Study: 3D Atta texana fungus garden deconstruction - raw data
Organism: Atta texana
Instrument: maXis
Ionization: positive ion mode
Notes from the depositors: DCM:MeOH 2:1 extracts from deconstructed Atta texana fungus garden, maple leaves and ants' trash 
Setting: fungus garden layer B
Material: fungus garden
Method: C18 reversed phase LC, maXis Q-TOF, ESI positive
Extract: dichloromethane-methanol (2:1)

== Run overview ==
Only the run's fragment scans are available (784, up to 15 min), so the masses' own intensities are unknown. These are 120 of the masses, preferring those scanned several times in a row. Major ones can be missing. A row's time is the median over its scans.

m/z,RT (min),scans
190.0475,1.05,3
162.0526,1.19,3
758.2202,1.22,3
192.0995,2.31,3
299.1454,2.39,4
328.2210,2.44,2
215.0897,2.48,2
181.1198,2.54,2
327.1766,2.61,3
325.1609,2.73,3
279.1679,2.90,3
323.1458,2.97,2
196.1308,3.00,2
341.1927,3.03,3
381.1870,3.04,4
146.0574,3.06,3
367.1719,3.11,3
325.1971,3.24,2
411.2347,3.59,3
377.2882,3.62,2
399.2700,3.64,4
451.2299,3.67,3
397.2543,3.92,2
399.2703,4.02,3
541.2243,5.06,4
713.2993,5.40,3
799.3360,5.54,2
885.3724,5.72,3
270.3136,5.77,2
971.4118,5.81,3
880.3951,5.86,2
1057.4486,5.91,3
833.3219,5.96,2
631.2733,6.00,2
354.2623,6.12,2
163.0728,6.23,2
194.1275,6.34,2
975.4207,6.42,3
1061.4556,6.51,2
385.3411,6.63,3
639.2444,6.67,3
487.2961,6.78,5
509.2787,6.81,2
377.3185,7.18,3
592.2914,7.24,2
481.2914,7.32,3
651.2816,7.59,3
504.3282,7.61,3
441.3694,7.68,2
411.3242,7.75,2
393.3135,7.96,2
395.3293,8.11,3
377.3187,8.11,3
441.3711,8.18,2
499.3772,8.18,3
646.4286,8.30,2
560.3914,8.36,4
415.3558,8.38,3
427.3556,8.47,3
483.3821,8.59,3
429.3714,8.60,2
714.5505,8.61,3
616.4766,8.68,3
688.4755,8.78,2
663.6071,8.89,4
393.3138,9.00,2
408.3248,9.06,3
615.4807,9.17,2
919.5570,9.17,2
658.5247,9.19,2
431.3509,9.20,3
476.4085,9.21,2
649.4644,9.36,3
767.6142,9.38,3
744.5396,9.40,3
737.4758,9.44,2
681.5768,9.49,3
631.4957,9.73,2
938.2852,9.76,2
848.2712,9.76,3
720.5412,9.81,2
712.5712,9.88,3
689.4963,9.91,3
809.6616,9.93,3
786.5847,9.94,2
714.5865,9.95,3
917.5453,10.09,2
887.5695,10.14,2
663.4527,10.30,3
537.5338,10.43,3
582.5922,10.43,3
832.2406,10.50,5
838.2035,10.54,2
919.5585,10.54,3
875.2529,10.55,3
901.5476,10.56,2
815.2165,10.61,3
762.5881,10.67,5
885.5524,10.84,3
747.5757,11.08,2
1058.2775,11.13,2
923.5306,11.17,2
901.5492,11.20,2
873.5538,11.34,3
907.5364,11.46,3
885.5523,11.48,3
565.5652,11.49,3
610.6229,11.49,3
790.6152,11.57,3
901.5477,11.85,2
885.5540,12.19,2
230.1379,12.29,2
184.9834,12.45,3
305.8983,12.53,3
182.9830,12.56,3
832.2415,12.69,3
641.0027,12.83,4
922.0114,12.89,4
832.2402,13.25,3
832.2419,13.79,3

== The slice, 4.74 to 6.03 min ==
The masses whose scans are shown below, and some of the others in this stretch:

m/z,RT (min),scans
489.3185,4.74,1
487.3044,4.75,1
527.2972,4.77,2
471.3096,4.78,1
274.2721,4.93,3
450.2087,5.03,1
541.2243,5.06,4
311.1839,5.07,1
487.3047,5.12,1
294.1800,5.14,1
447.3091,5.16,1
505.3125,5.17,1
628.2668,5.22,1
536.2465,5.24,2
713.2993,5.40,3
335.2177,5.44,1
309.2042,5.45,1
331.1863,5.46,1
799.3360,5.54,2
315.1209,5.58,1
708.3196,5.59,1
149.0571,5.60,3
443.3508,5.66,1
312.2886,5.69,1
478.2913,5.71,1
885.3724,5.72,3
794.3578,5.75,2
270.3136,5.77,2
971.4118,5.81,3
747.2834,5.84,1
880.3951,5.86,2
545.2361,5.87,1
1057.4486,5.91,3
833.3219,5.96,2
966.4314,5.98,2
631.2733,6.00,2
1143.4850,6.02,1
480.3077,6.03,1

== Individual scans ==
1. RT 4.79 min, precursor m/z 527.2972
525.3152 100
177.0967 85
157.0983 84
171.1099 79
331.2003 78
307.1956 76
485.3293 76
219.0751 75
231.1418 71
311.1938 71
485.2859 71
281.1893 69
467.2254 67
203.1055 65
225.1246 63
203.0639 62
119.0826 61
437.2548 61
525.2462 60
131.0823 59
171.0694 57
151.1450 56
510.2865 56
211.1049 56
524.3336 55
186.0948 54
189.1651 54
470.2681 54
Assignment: Tentative composition C29H44NaO7+. A better scan would help confirm this.

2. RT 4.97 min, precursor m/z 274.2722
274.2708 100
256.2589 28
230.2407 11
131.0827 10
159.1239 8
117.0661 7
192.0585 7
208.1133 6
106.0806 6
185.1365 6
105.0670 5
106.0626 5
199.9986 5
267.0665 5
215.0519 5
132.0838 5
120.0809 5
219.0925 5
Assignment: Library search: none. No formula scored well.

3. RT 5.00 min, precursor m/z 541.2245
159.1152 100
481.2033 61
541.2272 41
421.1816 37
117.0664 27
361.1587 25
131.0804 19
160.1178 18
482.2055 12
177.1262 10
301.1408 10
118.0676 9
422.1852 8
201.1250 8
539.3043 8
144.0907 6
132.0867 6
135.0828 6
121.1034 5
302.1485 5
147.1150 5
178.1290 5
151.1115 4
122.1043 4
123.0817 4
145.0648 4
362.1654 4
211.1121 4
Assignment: Tentative composition C24H38NaO12+. A better scan would help confirm this. Estimated probability 0.74.
Fragment ions:
145.0648 = C10H9O+
151.1115 = C10H15O+
201.1250 = C12H18NaO+
211.1121 = C15H15O+
301.1408 = C16H22NaO4+
421.1816 = C20H30NaO8+ loss of C4H8O4
481.2033 = C22H34NaO10+ loss of C2H4O2

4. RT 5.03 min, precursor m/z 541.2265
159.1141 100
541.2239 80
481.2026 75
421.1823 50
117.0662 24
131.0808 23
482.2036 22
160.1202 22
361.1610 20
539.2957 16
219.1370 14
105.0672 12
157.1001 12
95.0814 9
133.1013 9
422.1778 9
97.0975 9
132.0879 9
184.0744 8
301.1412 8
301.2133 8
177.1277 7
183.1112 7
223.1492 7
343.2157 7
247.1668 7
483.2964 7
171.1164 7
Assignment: Tentative composition C24H38NaO12+. A better scan would help confirm this. Estimated probability 0.74.
Fragment ions:
133.1013 = C10H13+
157.1001 = C12H13+
171.1164 = C13H15+
177.1277 = C12H17O+
219.1370 = C14H19O2+
247.1668 = C14H24NaO2+
301.1412 = C16H22NaO4+
301.2133 = C18H30NaO2+
361.1610 = C18H26NaO6+ loss of C6H12O6
421.1823 = C20H30NaO8+ loss of C4H8O4
481.2026 = C22H34NaO10+ loss of C2H4O2
541.2239 = precursor

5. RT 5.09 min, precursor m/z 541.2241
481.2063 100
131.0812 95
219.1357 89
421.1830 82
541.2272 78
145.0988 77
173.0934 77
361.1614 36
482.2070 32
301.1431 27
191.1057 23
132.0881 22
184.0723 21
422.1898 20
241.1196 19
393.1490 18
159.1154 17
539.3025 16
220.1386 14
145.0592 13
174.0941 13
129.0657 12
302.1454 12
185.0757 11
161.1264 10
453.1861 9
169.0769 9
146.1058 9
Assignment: Tentative composition C24H38NaO12+. A better scan would help confirm this. Estimated probability 0.74.
Fragment ions:
173.0934 = C10H14NaO+
191.1057 = C12H15O2+
219.1357 = C12H20NaO2+
241.1196 = C14H18NaO2+
361.1614 = C18H26NaO6+ loss of C6H12O6
421.1830 = C20H30NaO8+ loss of C4H8O4
422.1898 = C20H31NaO8+•
541.2272 = precursor

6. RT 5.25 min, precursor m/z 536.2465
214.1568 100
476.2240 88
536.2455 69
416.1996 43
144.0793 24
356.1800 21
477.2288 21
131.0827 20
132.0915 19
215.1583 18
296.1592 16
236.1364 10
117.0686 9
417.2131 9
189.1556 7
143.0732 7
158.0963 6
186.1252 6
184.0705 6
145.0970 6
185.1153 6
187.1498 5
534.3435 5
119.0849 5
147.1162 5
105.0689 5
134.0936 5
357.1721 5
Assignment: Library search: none. No formula scored well. Neutral losses: C2H4O2 to 476.2240. Fragments with one fitting formula: 158.0963 C11H12N+, 147.1162 C11H15+, 145.0970 C6H13N2O2+, 119.0849 C9H11+.

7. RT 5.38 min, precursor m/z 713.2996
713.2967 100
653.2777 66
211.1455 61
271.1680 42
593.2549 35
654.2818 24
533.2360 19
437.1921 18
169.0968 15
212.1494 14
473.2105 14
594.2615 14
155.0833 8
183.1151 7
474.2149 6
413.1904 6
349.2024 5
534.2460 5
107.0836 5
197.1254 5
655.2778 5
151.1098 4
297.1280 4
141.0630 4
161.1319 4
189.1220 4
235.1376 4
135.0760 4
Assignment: Tentative composition C32H50NaO16+. A better scan would help confirm this. Estimated probability 0.78.
Fragment ions:
151.1098 = C8H16NaO+
161.1319 = C12H17+
297.1280 = C22H17O+
349.2024 = C20H29O5+
533.2360 = C26H38NaO10+ loss of C6H12O6
593.2549 = C28H42NaO12+ loss of C4H8O4
594.2615 = C28H43NaO12+•
653.2777 = C30H46NaO14+ loss of C2H4O2
713.2967 = precursor

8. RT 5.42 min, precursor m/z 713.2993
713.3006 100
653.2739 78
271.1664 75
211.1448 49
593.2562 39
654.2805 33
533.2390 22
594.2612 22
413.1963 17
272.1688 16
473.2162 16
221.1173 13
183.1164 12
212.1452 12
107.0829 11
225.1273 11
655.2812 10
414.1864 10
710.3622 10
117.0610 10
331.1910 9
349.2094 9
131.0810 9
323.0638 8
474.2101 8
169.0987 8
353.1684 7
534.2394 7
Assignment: Tentative composition C32H50NaO16+. A better scan would help confirm this. Estimated probability 0.80.
Fragment ions:
183.1164 = C14H15+
221.1173 = C13H17O3+
225.1273 = C16H17O+
271.1664 = C16H24NaO2+
331.1910 = C20H27O4+
473.2162 = C24H34NaO8+
474.2101 = C22H34O11+•
594.2612 = C28H43NaO12+•
713.3006 = precursor

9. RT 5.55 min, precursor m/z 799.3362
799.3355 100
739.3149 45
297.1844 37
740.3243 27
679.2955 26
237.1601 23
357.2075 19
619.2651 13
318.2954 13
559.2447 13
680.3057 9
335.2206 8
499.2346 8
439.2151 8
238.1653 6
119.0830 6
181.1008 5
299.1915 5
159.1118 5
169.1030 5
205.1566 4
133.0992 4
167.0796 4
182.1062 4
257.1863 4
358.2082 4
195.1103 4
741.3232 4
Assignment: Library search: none. No formula scored well. Neutral losses: C2H4O2 to 739.3149.

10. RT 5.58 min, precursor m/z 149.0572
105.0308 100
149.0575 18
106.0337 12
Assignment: Ion formula C7H10NaO2+; adduct and structure open. A better scan would help confirm this. Estimated probability 0.93.
Fragment ions:
105.0308 = C5H6NaO+ loss of C2H4O
149.0575 = precursor

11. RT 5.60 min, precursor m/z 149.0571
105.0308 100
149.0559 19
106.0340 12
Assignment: Ion formula C7H10NaO2+; adduct and structure open. A better scan would help confirm this. Estimated probability 0.95.
Fragment ions:
105.0308 = C5H6NaO+ loss of C2H4O
149.0559 = precursor

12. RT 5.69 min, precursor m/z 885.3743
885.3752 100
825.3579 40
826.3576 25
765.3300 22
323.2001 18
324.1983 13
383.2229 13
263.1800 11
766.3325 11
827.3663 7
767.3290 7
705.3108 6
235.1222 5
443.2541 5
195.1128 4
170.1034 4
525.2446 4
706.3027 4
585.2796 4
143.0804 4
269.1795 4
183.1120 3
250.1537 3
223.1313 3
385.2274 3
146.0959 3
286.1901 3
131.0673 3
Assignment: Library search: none. No formula scored well. Neutral losses: C6H12O6 to 705.3108. Fragments with one fitting formula: 170.1034 C6H12N5O+, 146.0959 C10H12N+.

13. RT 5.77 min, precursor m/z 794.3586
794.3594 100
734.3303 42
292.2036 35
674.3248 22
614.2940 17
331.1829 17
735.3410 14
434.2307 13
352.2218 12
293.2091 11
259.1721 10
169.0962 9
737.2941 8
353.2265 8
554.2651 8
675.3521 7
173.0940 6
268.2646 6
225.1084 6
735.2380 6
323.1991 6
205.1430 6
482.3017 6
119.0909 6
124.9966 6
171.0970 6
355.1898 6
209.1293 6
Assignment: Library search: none. No formula scored well. Neutral losses: C6H12O6 to 614.2940.

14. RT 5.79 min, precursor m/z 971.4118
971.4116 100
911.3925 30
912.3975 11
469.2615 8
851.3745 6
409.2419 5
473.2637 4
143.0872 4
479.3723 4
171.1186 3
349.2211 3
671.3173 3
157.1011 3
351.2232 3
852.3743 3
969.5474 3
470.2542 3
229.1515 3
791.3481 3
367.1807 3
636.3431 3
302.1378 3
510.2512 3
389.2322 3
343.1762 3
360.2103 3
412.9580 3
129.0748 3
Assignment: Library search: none. No formula scored well. Neutral losses: C2H4O2 to 911.3925. Fragments with one fitting formula: 157.1011 C12H13+.

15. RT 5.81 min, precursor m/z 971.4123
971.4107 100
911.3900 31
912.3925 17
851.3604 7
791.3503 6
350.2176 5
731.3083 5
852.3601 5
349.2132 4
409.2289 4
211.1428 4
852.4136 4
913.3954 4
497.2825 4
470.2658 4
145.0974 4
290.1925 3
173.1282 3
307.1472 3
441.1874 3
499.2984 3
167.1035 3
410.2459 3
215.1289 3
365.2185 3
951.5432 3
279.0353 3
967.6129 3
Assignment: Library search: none. No formula scored well. Neutral losses: C2H4O2 to 911.3900, C6H12O6 to 791.3503.

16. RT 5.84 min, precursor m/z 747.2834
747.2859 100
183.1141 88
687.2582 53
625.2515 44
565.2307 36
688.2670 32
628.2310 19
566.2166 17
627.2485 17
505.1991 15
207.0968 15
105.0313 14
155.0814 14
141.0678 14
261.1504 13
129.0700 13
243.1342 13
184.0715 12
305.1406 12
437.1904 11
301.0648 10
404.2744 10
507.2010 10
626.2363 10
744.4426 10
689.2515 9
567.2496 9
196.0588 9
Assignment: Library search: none. No formula scored well. Fragments with one fitting formula: 155.0814 C7H11N2O2+, 129.0700 C10H9+.

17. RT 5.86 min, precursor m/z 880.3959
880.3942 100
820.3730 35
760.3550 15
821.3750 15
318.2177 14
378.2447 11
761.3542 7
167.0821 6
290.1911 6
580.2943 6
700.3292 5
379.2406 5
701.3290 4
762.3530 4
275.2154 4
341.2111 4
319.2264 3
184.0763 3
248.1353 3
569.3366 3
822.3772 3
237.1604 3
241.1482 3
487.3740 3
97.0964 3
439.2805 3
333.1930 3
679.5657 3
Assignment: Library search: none. No formula scored well. Neutral losses: C2H4O2 to 820.3730.

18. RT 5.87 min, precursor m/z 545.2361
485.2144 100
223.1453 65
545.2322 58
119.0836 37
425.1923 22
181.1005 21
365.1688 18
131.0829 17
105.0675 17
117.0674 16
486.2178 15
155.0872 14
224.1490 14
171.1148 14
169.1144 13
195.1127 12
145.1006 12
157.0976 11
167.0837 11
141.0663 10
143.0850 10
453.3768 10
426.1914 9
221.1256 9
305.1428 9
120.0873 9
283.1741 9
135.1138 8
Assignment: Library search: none. No formula scored well. Neutral losses: C2H4O2 to 485.2144. Fragments with one fitting formula: 145.1006 C11H13+, 143.0850 C11H11+.

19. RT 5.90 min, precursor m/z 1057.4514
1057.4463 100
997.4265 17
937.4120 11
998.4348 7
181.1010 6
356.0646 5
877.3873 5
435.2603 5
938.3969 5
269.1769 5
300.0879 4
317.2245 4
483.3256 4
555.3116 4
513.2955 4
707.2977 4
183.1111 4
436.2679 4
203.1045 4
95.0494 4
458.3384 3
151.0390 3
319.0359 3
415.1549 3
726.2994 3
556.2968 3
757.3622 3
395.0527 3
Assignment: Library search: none. No formula scored well. Neutral losses: C6H12O6 to 877.3873. Fragments with one fitting formula: 95.0494 C6H7O+.

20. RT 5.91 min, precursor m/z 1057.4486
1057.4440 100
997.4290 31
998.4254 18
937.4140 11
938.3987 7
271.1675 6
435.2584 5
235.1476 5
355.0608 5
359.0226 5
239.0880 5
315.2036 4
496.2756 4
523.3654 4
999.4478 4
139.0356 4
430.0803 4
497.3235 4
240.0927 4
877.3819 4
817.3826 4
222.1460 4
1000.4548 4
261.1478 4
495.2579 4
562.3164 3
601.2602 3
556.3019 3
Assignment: Tentative composition C48H74NaO24+. A better scan would help confirm this. Estimated probability 0.90.
Fragment ions:
139.0356 = C5H8NaO3+
235.1476 = C18H19+
239.0880 = C10H16NaO5+
240.0927 = C19H12+•
261.1478 = C16H21O3+
271.1675 = C16H24NaO2+
601.2602 = C30H42NaO11+
877.3819 = C42H62NaO18+ loss of C6H12O6
1000.4548 = C48H72O22+•
1057.4440 = precursor

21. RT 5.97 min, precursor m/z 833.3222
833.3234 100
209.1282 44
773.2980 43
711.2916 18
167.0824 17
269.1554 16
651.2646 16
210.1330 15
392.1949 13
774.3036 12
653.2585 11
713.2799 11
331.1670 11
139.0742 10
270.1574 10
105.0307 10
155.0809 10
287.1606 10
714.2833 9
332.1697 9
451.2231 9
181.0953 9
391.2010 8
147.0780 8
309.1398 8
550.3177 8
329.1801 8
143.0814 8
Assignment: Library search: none. No formula scored well. Neutral losses: C6H12O6 to 653.2585. Fragments with one fitting formula: 143.0814 C6H11N2O2+.

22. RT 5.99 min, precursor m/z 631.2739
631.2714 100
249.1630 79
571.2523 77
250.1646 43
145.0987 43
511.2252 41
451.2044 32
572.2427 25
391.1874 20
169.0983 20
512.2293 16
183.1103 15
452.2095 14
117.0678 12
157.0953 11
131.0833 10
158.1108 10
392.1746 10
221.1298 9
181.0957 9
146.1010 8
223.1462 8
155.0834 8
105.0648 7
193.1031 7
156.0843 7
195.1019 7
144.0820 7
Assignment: Tentative composition C31H44NaO12+. A better scan would help confirm this. Estimated probability 0.80.
Fragment ions:
195.1019 = C11H15O3+
249.1630 = C19H21+
391.1874 = C23H28NaO4+
631.2714 = precursor

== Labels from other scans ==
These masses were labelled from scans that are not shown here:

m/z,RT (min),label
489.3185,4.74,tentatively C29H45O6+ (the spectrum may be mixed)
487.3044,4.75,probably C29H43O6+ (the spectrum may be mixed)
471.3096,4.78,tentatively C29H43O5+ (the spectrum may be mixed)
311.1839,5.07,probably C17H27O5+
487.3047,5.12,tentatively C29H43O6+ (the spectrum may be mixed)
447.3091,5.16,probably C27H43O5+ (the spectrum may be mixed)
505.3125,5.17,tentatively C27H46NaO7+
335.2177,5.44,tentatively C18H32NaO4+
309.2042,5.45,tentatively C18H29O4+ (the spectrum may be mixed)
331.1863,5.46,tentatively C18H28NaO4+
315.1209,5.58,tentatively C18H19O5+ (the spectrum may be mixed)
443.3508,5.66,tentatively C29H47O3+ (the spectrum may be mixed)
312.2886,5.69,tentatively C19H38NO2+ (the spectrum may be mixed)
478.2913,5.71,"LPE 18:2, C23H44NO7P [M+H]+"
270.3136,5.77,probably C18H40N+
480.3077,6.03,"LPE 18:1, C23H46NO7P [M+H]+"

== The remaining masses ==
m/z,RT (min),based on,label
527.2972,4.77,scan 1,tentatively C29H44NaO7+
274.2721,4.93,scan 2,unknown
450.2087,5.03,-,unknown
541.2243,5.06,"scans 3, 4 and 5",tentatively C24H38NaO12+
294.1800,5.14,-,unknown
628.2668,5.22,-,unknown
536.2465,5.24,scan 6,unknown
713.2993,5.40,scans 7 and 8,tentatively C32H50NaO16+
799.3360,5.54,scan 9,unknown
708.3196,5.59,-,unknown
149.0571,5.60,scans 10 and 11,probably C7H10NaO2+
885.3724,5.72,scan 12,unknown
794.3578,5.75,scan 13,unknown
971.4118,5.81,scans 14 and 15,unknown
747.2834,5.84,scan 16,unknown
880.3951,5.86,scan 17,unknown
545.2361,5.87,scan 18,unknown
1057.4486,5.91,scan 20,tentatively C48H74NaO24+
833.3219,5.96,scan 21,unknown
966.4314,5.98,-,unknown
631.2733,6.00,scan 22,tentatively C31H44NaO12+
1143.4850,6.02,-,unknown